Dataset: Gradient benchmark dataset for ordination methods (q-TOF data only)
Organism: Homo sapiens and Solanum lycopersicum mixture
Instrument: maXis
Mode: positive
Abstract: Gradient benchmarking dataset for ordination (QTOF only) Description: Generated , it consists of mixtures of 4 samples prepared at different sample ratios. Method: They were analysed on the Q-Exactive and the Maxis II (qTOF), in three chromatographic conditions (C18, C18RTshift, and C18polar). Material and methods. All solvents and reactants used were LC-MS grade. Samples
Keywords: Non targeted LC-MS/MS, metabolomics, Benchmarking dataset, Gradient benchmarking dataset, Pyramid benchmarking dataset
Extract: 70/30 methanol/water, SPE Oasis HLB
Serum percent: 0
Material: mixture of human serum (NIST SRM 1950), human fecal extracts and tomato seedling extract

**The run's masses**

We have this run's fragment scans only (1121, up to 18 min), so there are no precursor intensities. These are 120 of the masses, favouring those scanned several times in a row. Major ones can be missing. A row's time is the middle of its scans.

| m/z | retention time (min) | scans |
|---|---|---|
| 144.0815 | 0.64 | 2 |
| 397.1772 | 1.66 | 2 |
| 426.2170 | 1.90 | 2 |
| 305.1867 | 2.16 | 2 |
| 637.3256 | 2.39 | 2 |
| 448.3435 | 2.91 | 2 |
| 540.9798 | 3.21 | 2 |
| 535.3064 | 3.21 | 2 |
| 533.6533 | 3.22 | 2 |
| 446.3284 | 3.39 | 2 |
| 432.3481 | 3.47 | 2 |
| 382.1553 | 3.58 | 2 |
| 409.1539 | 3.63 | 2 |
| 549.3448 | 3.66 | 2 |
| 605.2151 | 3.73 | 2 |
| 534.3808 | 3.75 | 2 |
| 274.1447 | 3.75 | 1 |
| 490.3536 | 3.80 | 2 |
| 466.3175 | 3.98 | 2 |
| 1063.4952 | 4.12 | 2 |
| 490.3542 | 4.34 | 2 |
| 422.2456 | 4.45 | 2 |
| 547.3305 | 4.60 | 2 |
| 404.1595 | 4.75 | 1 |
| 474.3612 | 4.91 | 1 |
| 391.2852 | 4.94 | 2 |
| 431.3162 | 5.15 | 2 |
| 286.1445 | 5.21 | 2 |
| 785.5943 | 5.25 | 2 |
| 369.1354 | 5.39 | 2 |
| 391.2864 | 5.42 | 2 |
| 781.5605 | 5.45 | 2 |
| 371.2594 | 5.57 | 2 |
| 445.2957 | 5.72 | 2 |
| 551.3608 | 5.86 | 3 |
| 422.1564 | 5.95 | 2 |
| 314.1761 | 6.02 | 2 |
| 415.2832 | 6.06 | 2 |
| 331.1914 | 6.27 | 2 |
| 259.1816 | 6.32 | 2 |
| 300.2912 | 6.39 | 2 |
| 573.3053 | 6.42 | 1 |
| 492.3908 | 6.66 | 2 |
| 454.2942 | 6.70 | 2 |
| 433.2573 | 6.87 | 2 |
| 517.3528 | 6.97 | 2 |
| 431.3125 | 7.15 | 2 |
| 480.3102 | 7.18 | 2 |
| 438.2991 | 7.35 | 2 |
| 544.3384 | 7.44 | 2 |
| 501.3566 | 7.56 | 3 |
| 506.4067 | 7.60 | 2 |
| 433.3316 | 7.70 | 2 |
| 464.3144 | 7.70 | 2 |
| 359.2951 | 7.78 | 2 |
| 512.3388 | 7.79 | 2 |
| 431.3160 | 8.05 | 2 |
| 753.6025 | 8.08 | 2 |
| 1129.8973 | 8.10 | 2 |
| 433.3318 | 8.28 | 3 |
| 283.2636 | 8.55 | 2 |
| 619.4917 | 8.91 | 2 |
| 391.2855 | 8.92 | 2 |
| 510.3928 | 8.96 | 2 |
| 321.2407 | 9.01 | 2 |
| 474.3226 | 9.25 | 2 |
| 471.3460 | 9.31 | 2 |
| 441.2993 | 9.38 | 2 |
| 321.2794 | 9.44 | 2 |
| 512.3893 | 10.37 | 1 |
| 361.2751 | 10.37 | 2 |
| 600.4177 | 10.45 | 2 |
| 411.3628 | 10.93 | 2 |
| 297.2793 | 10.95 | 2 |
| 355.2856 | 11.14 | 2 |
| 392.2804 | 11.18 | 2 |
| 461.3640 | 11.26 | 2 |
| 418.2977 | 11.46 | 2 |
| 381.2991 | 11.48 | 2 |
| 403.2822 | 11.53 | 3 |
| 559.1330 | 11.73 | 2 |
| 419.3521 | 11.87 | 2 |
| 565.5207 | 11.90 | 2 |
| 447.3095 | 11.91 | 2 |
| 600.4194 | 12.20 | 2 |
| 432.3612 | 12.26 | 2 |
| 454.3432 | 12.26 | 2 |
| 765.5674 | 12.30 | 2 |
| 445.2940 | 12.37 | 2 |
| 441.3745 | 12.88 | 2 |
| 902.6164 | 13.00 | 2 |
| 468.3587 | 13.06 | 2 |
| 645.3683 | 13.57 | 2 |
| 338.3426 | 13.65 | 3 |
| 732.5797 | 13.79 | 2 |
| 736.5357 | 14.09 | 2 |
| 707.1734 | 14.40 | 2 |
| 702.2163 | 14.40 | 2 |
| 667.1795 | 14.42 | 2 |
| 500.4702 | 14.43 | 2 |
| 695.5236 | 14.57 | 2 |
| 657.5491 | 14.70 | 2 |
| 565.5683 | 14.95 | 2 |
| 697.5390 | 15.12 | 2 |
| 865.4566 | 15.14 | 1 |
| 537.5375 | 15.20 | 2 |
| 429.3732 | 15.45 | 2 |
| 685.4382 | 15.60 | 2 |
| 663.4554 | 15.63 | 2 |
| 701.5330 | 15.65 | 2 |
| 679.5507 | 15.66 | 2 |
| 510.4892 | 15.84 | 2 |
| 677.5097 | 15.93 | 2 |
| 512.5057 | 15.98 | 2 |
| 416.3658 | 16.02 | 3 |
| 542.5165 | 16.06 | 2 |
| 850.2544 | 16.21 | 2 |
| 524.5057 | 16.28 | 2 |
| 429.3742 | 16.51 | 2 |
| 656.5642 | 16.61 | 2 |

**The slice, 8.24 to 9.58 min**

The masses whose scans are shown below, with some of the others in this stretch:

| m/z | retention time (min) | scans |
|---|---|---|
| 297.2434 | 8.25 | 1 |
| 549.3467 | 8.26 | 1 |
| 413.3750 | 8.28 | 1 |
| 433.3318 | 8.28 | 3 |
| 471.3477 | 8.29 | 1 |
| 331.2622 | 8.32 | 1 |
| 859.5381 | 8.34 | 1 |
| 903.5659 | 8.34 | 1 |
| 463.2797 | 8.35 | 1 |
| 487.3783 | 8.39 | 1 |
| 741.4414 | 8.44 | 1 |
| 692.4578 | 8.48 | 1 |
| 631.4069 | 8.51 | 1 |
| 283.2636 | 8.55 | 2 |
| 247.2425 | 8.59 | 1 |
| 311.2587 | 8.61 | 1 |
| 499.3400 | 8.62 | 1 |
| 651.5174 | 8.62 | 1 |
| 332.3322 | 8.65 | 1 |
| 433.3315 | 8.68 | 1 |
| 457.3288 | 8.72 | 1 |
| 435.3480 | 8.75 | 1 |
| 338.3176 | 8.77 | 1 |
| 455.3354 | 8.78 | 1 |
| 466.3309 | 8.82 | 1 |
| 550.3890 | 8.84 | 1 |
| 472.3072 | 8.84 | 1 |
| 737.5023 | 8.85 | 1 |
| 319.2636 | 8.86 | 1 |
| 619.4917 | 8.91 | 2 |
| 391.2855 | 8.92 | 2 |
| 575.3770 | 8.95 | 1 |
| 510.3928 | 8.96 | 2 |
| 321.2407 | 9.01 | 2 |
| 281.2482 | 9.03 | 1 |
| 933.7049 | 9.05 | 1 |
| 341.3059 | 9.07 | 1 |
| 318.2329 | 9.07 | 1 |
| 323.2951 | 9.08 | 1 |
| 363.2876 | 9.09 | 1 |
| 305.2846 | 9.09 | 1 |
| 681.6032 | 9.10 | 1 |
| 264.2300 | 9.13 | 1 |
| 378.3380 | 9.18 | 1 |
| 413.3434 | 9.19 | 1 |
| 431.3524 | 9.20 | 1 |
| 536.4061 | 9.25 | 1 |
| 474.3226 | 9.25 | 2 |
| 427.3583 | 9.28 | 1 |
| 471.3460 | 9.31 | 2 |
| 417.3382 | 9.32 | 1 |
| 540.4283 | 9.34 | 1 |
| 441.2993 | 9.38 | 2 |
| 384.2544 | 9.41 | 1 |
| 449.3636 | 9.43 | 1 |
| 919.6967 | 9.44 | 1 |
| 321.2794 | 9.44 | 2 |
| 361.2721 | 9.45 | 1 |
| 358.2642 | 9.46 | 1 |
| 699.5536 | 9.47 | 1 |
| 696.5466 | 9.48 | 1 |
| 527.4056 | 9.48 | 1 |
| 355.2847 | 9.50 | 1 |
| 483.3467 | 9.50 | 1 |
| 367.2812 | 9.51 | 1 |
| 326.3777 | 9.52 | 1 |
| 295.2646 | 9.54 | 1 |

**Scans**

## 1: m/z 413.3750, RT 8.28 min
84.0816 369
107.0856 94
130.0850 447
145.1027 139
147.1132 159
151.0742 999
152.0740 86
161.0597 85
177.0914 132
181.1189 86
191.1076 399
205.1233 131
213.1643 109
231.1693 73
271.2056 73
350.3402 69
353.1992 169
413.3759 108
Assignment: Best ion formula, uncertain: C24H49N2O3+.

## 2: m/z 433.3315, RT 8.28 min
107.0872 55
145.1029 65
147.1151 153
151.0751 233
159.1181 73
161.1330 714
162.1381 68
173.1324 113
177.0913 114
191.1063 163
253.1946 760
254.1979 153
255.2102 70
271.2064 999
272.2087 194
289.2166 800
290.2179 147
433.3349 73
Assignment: [M+H]+ of C27H44O4; probably Chlorogenin, CC1CCC2(OC1)OC1CC3C4CC(O)C5CC(O)CCC5(C)C4CCC3(C)C1C2C or a near isomer.
Fragment ions: 151.0751 C9H11O2+; 161.1330 C12H17+; 173.1324 C13H17+; 177.0913 C11H13O2+; 191.1063 C12H15O2+; 255.2102 C19H27+; 271.2064 C19H27O+; 289.2166 C19H29O2+; 433.3349 C27H45O4+ (precursor)

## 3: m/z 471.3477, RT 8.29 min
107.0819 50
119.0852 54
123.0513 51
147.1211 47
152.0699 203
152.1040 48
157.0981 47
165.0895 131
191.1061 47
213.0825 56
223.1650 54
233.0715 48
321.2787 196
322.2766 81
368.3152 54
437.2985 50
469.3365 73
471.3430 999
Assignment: Small ions: 119.0852 C9H11+, 107.0819 C3H11N2O2+. No confident formula. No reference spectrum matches.

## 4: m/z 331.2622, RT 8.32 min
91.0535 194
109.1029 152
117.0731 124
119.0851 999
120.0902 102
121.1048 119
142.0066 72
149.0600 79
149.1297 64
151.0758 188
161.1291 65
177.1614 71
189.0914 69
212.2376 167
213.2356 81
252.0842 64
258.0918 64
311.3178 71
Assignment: Likely formula C20H36O2 ([M+Na]+, ion C20H36NaO2+). This scan alone may not settle the call.
Fragment ions: 91.0535 C7H7+; 119.0851 C9H11+

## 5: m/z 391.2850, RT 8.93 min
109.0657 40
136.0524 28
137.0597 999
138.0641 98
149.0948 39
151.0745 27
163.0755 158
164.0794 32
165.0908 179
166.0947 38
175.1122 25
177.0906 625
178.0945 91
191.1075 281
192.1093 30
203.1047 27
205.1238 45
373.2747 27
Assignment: The ion is C24H39O4+.
Fragment ions: 109.0657 C7H9O+; 137.0597 C8H9O2+; 163.0755 C10H11O2+; 165.0908 C10H13O2+; 177.0906 C11H13O2+; 191.1075 C12H15O2+

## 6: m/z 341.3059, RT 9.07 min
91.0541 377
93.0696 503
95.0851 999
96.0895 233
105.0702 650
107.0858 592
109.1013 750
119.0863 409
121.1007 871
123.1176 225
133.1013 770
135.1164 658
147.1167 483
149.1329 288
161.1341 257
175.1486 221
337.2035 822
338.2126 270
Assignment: Likely formula C21H40O3 ([M+H]+, ion C21H41O3+).
Fragment ions: 91.0541 C7H7+; 93.0696 C7H9+; 95.0851 C7H11+; 105.0702 C8H9+; 107.0858 C8H11+; 109.1013 C8H13+; 119.0863 C9H11+; 121.1007 C9H13+; 123.1176 C9H15+; 133.1013 C10H13+; 135.1164 C10H15+; 147.1167 C11H15+; 149.1329 C11H17+; 175.1486 C13H19+

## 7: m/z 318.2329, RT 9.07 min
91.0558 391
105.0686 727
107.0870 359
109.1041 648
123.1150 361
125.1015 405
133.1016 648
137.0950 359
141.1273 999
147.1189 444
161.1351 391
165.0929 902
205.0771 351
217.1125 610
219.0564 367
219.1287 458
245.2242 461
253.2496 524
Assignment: No confident formula. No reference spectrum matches.

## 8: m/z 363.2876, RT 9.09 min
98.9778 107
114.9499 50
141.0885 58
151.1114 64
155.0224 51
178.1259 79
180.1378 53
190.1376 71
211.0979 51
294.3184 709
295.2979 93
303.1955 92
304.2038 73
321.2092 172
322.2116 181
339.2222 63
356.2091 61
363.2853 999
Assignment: Appears at about the same time as scan 6, and the two masses fit one molecule, C21H40O3, as [M+H]+ there and [M+Na]+ here. That would make the ion C21H40NaO3+.

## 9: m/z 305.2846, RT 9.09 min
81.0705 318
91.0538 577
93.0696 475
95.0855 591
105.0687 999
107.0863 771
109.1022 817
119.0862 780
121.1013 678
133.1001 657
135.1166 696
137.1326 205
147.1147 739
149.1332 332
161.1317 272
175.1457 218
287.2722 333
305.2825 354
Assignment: Comes out with scan 6, and the two masses fit one molecule, C21H40O3, as [M+H]+ there and [M+H-2H2O]+ here. So this ion is probably C21H37O+.
Fragment ions: 81.0705 C6H9+; 91.0538 C7H7+; 93.0696 C7H9+; 95.0855 C7H11+; 107.0863 C8H11+; 109.1022 C8H13+; 119.0862 C9H11+; 121.1013 C9H13+; 135.1166 C10H15+; 137.1326 C10H17+; 149.1332 C11H17+; 161.1317 C12H17+; 287.2722 C21H35+ (loss of H2O); 305.2825 C21H37O+ (precursor)

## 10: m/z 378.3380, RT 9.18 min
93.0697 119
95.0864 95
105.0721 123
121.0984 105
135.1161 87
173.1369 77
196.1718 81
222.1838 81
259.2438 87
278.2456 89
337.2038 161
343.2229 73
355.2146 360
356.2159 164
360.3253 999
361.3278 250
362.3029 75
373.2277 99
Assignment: Best ion formula, uncertain: C24H44NO2+. Much of the strong signal is not assigned to this ion.

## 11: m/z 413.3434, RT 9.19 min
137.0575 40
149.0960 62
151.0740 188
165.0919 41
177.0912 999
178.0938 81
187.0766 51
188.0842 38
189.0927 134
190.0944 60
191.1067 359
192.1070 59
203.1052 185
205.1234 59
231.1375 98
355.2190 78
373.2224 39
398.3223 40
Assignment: Best ion formula, uncertain: C28H45O2+. Another ion of the same compound would help confirm this.
Fragment ions: 149.0960 C10H13O+; 165.0919 C10H13O2+; 177.0912 C11H13O2+; 191.1067 C12H15O2+; 205.1234 C13H17O2+; 231.1375 C15H19O2+

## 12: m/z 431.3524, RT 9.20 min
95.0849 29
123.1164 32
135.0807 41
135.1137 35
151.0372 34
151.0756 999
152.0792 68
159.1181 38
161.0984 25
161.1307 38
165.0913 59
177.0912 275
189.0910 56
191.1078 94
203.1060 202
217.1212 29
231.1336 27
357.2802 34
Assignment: Best ion formula, uncertain: C28H47O3+.
Fragment ions: 135.0807 C9H11O+; 151.0756 C9H11O2+; 165.0913 C10H13O2+; 177.0912 C11H13O2+; 189.0910 C12H13O2+; 191.1078 C12H15O2+; 203.1060 C13H15O2+

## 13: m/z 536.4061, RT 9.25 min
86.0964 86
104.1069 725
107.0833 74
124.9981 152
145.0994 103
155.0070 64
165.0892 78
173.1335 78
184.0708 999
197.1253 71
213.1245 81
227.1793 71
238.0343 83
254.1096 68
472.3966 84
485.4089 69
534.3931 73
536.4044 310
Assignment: The ion is C28H59NO6P+. This scan alone may not settle the call. Much of the strong signal is not assigned to this ion.

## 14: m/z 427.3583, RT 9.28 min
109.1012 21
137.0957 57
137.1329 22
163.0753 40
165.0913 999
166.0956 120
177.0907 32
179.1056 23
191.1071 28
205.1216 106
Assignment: Likely formula C29H46O2 ([M+H]+, ion C29H47O2+).
Fragment ions: 137.0957 C9H13O+; 165.0913 C10H13O2+; 205.1216 C13H17O2+

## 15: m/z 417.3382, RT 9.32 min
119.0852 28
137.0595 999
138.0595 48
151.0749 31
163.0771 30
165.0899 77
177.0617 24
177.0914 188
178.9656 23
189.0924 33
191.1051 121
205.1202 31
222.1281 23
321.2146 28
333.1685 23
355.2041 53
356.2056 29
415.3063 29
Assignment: Likely formula C27H44O3 ([M+H]+, ion C27H45O3+).
Fragment ions: 137.0595 C8H9O2+; 177.0914 C11H13O2+

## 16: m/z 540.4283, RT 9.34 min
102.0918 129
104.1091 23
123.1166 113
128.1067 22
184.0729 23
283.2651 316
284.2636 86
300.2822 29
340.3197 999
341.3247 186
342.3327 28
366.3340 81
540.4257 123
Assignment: Likely formula C31H57NO6 ([M+H]+, ion C31H58NO6+). Likely class: Fatty Acyls.
Possible structures for C31H57NO6 [M+H]+ (probability): CCCCCCCCCCCCCCCC(=O)OCCN1C(C)(C)CC(OC(=O)CCC(=O)O)CC1(C)C (in silico), p=23%; none of these, p=77%
Fragment ions: 102.0918 C5H12NO+; 123.1166 C9H15+; 340.3197 C21H42NO2+; 540.4257 C31H58NO6+ (precursor)

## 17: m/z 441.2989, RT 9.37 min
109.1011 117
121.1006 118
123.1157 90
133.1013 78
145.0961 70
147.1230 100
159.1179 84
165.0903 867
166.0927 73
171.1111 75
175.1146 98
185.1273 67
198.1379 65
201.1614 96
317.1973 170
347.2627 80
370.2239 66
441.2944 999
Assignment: Small ions: 133.1013 C10H13+, 121.1006 C9H13+, 109.1011 C8H13+. No confident formula. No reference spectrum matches.

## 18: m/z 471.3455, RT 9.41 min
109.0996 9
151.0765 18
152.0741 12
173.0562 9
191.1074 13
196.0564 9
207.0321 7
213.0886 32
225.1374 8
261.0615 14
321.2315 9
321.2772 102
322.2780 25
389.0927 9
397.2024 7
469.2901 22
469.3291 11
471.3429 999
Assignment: Best ion formula, uncertain: C28H48NaO4+. This scan alone may not settle the call.
Fragment ions: 151.0765 C9H11O2+; 191.1074 C12H15O2+; 213.0886 C12H14NaO2+; 321.2772 C19H38NaO2+; 471.3429 C28H48NaO4+ (precursor)

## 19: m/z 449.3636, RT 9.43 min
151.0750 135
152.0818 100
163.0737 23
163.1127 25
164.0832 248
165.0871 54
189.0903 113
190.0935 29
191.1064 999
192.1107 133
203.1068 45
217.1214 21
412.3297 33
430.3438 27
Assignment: Likely formula C28H48O4 ([M+H]+, ion C28H49O4+). Likely class: Prenol lipids.
Fragment ions: 151.0750 C9H11O2+; 164.0832 C10H12O2+•; 189.0903 C12H13O2+; 191.1064 C12H15O2+; 203.1068 C13H15O2+

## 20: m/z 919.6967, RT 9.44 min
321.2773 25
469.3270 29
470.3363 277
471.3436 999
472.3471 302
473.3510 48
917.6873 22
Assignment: Best ion formula, uncertain: C56H96NaO8+.
Fragment ions: 470.3363 C28H47NaO4+•; 471.3436 C28H48NaO4+

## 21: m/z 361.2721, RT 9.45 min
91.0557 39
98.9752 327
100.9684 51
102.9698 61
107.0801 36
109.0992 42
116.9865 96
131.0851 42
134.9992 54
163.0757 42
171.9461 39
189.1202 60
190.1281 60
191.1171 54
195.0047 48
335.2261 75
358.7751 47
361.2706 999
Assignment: Best ion formula, uncertain: C21H38NaO3+. Another ion of the same compound would help confirm this.

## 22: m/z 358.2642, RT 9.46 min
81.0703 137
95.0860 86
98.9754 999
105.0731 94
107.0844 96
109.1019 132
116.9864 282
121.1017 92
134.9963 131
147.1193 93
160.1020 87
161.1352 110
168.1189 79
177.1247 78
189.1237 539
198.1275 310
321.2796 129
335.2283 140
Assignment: Small ions: 121.1017 C9H13+, 109.1019 C8H13+, 95.0860 C7H11+, 81.0703 C6H9+. No confident formula. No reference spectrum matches.

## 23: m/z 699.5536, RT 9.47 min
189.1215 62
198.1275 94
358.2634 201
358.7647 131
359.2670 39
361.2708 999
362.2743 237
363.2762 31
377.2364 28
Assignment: Best ion formula, uncertain: C42H76NaO6+.
Fragment ions: 361.2708 C21H38NaO3+

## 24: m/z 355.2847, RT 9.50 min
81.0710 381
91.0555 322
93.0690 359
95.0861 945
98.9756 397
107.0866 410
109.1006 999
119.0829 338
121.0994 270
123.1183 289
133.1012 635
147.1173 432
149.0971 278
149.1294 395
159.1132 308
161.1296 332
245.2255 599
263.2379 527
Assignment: A weak lead: MG 18:2, C21H38O4, [M+H]+. This scan alone may not settle the call.
Fragment ions: 81.0710 C6H9+; 95.0861 C7H11+; 107.0866 C8H11+; 109.1006 C8H13+; 133.1012 C10H13+; 147.1173 C11H15+; 149.0971 C10H13O+; 245.2255 C18H29+; 263.2379 C18H31O+ (loss of C3H8O3)

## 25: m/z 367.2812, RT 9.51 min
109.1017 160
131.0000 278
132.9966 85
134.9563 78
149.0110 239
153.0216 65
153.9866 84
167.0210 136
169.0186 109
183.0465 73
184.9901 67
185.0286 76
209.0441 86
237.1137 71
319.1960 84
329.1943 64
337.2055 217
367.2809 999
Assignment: Small ions: 109.1017 C8H13+. No confident formula. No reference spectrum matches.

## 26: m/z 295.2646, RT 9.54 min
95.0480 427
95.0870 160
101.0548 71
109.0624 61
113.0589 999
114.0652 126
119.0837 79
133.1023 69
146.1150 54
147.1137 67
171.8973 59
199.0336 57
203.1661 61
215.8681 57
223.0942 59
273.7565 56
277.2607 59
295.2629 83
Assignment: The ion is C19H35O2+. This scan alone may not settle the call.
Fragment ions: 113.0589 C6H9O2+; 133.1023 C10H13+; 295.2629 C19H35O2+ (precursor)

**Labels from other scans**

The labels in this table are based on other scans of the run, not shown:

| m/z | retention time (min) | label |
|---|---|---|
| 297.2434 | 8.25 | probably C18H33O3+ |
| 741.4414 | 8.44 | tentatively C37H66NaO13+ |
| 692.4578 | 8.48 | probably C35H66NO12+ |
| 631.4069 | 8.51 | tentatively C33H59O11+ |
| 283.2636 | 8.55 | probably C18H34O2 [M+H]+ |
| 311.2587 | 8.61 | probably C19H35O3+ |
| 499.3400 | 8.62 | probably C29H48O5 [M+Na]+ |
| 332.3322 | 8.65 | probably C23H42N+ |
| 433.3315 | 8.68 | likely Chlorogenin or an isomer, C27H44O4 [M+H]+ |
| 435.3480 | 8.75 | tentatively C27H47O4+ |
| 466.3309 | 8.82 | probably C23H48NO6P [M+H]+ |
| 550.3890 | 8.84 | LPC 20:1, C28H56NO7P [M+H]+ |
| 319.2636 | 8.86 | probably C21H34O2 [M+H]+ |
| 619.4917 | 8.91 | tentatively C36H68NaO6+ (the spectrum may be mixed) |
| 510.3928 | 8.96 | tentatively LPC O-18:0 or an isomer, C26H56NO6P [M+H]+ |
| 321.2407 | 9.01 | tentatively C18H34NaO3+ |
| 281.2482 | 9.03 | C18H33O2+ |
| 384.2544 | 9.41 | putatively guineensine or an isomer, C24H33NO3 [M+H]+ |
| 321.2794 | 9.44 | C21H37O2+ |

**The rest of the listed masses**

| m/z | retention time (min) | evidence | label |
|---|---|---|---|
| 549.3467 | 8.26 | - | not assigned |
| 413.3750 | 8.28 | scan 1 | tentatively C24H49N2O3+ |
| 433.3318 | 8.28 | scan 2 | likely Chlorogenin or an isomer, C27H44O4 [M+H]+ |
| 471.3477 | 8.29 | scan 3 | not assigned |
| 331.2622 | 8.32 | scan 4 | probably C20H36O2 [M+Na]+ |
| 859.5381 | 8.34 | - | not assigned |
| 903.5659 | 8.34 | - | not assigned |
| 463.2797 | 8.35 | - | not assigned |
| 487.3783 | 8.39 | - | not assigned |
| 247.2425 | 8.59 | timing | probably [M+H-2H2O]+ of the molecule that gives 283.2636 (C18H34O2) |
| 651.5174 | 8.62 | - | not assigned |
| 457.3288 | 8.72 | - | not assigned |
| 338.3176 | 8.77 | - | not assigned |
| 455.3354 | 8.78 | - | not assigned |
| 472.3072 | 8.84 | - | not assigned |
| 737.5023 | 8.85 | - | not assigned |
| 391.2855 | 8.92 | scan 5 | C24H39O4+ |
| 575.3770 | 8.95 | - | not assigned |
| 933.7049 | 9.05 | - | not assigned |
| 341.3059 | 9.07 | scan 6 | probably C21H40O3 [M+H]+ |
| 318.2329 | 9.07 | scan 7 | not assigned |
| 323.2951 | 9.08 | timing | probably [M+H-H2O]+ of the molecule that gives 341.3059 (C21H40O3) |
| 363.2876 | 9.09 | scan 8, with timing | probably [M+Na]+ of the molecule that gives 341.3059 (C21H40O3) |
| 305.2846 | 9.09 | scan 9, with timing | probably [M+H-2H2O]+ of the molecule that gives 341.3059 (C21H40O3) |
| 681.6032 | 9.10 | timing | probably [2M+H]+ of the molecule that gives 341.3059 (C21H40O3) |
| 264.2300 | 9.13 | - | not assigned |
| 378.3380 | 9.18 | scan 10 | tentatively C24H44NO2+ (the spectrum may be mixed) |
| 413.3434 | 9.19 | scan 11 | tentatively C28H45O2+ |
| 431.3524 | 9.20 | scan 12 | tentatively C28H47O3+ |
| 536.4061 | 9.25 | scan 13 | probably C28H59NO6P+ (the spectrum may be mixed) |
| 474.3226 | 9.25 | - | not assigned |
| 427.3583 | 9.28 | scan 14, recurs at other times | probably C29H46O2 [M+H]+ (perhaps background, or a peak's tail) |
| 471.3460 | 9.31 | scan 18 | tentatively C28H48NaO4+ |
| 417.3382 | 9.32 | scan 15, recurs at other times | probably C27H44O3 [M+H]+ (perhaps background, or a peak's tail) |
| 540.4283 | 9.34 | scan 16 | probably C31H57NO6 [M+H]+ |
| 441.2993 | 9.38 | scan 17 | not assigned |
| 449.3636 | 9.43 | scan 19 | probably C28H48O4 [M+H]+ |
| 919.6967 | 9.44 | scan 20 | tentatively C56H96NaO8+ |
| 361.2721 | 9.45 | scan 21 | tentatively C21H38NaO3+ |
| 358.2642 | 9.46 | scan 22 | not assigned |
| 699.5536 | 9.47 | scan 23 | tentatively C42H76NaO6+ |
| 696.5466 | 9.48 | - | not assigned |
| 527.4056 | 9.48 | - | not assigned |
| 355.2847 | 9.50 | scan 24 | tentatively MG 18:2, C21H38O4 [M+H]+ |
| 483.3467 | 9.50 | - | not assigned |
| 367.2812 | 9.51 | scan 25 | not assigned |
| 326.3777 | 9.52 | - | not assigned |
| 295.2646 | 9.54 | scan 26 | probably C19H35O2+ |

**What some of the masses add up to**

- At 8.55 min, 2 masses probably come from one molecule, C18H34O2: 283.2636 [M+H]+ and 247.2425 [M+H-2H2O]+.
- At 9.07 min, 5 masses probably come from one molecule, C21H40O3: 341.3059 [M+H]+, 363.2876 [M+Na]+, 323.2951 [M+H-H2O]+, 305.2846 [M+H-2H2O]+ and 681.6032 [2M+H]+.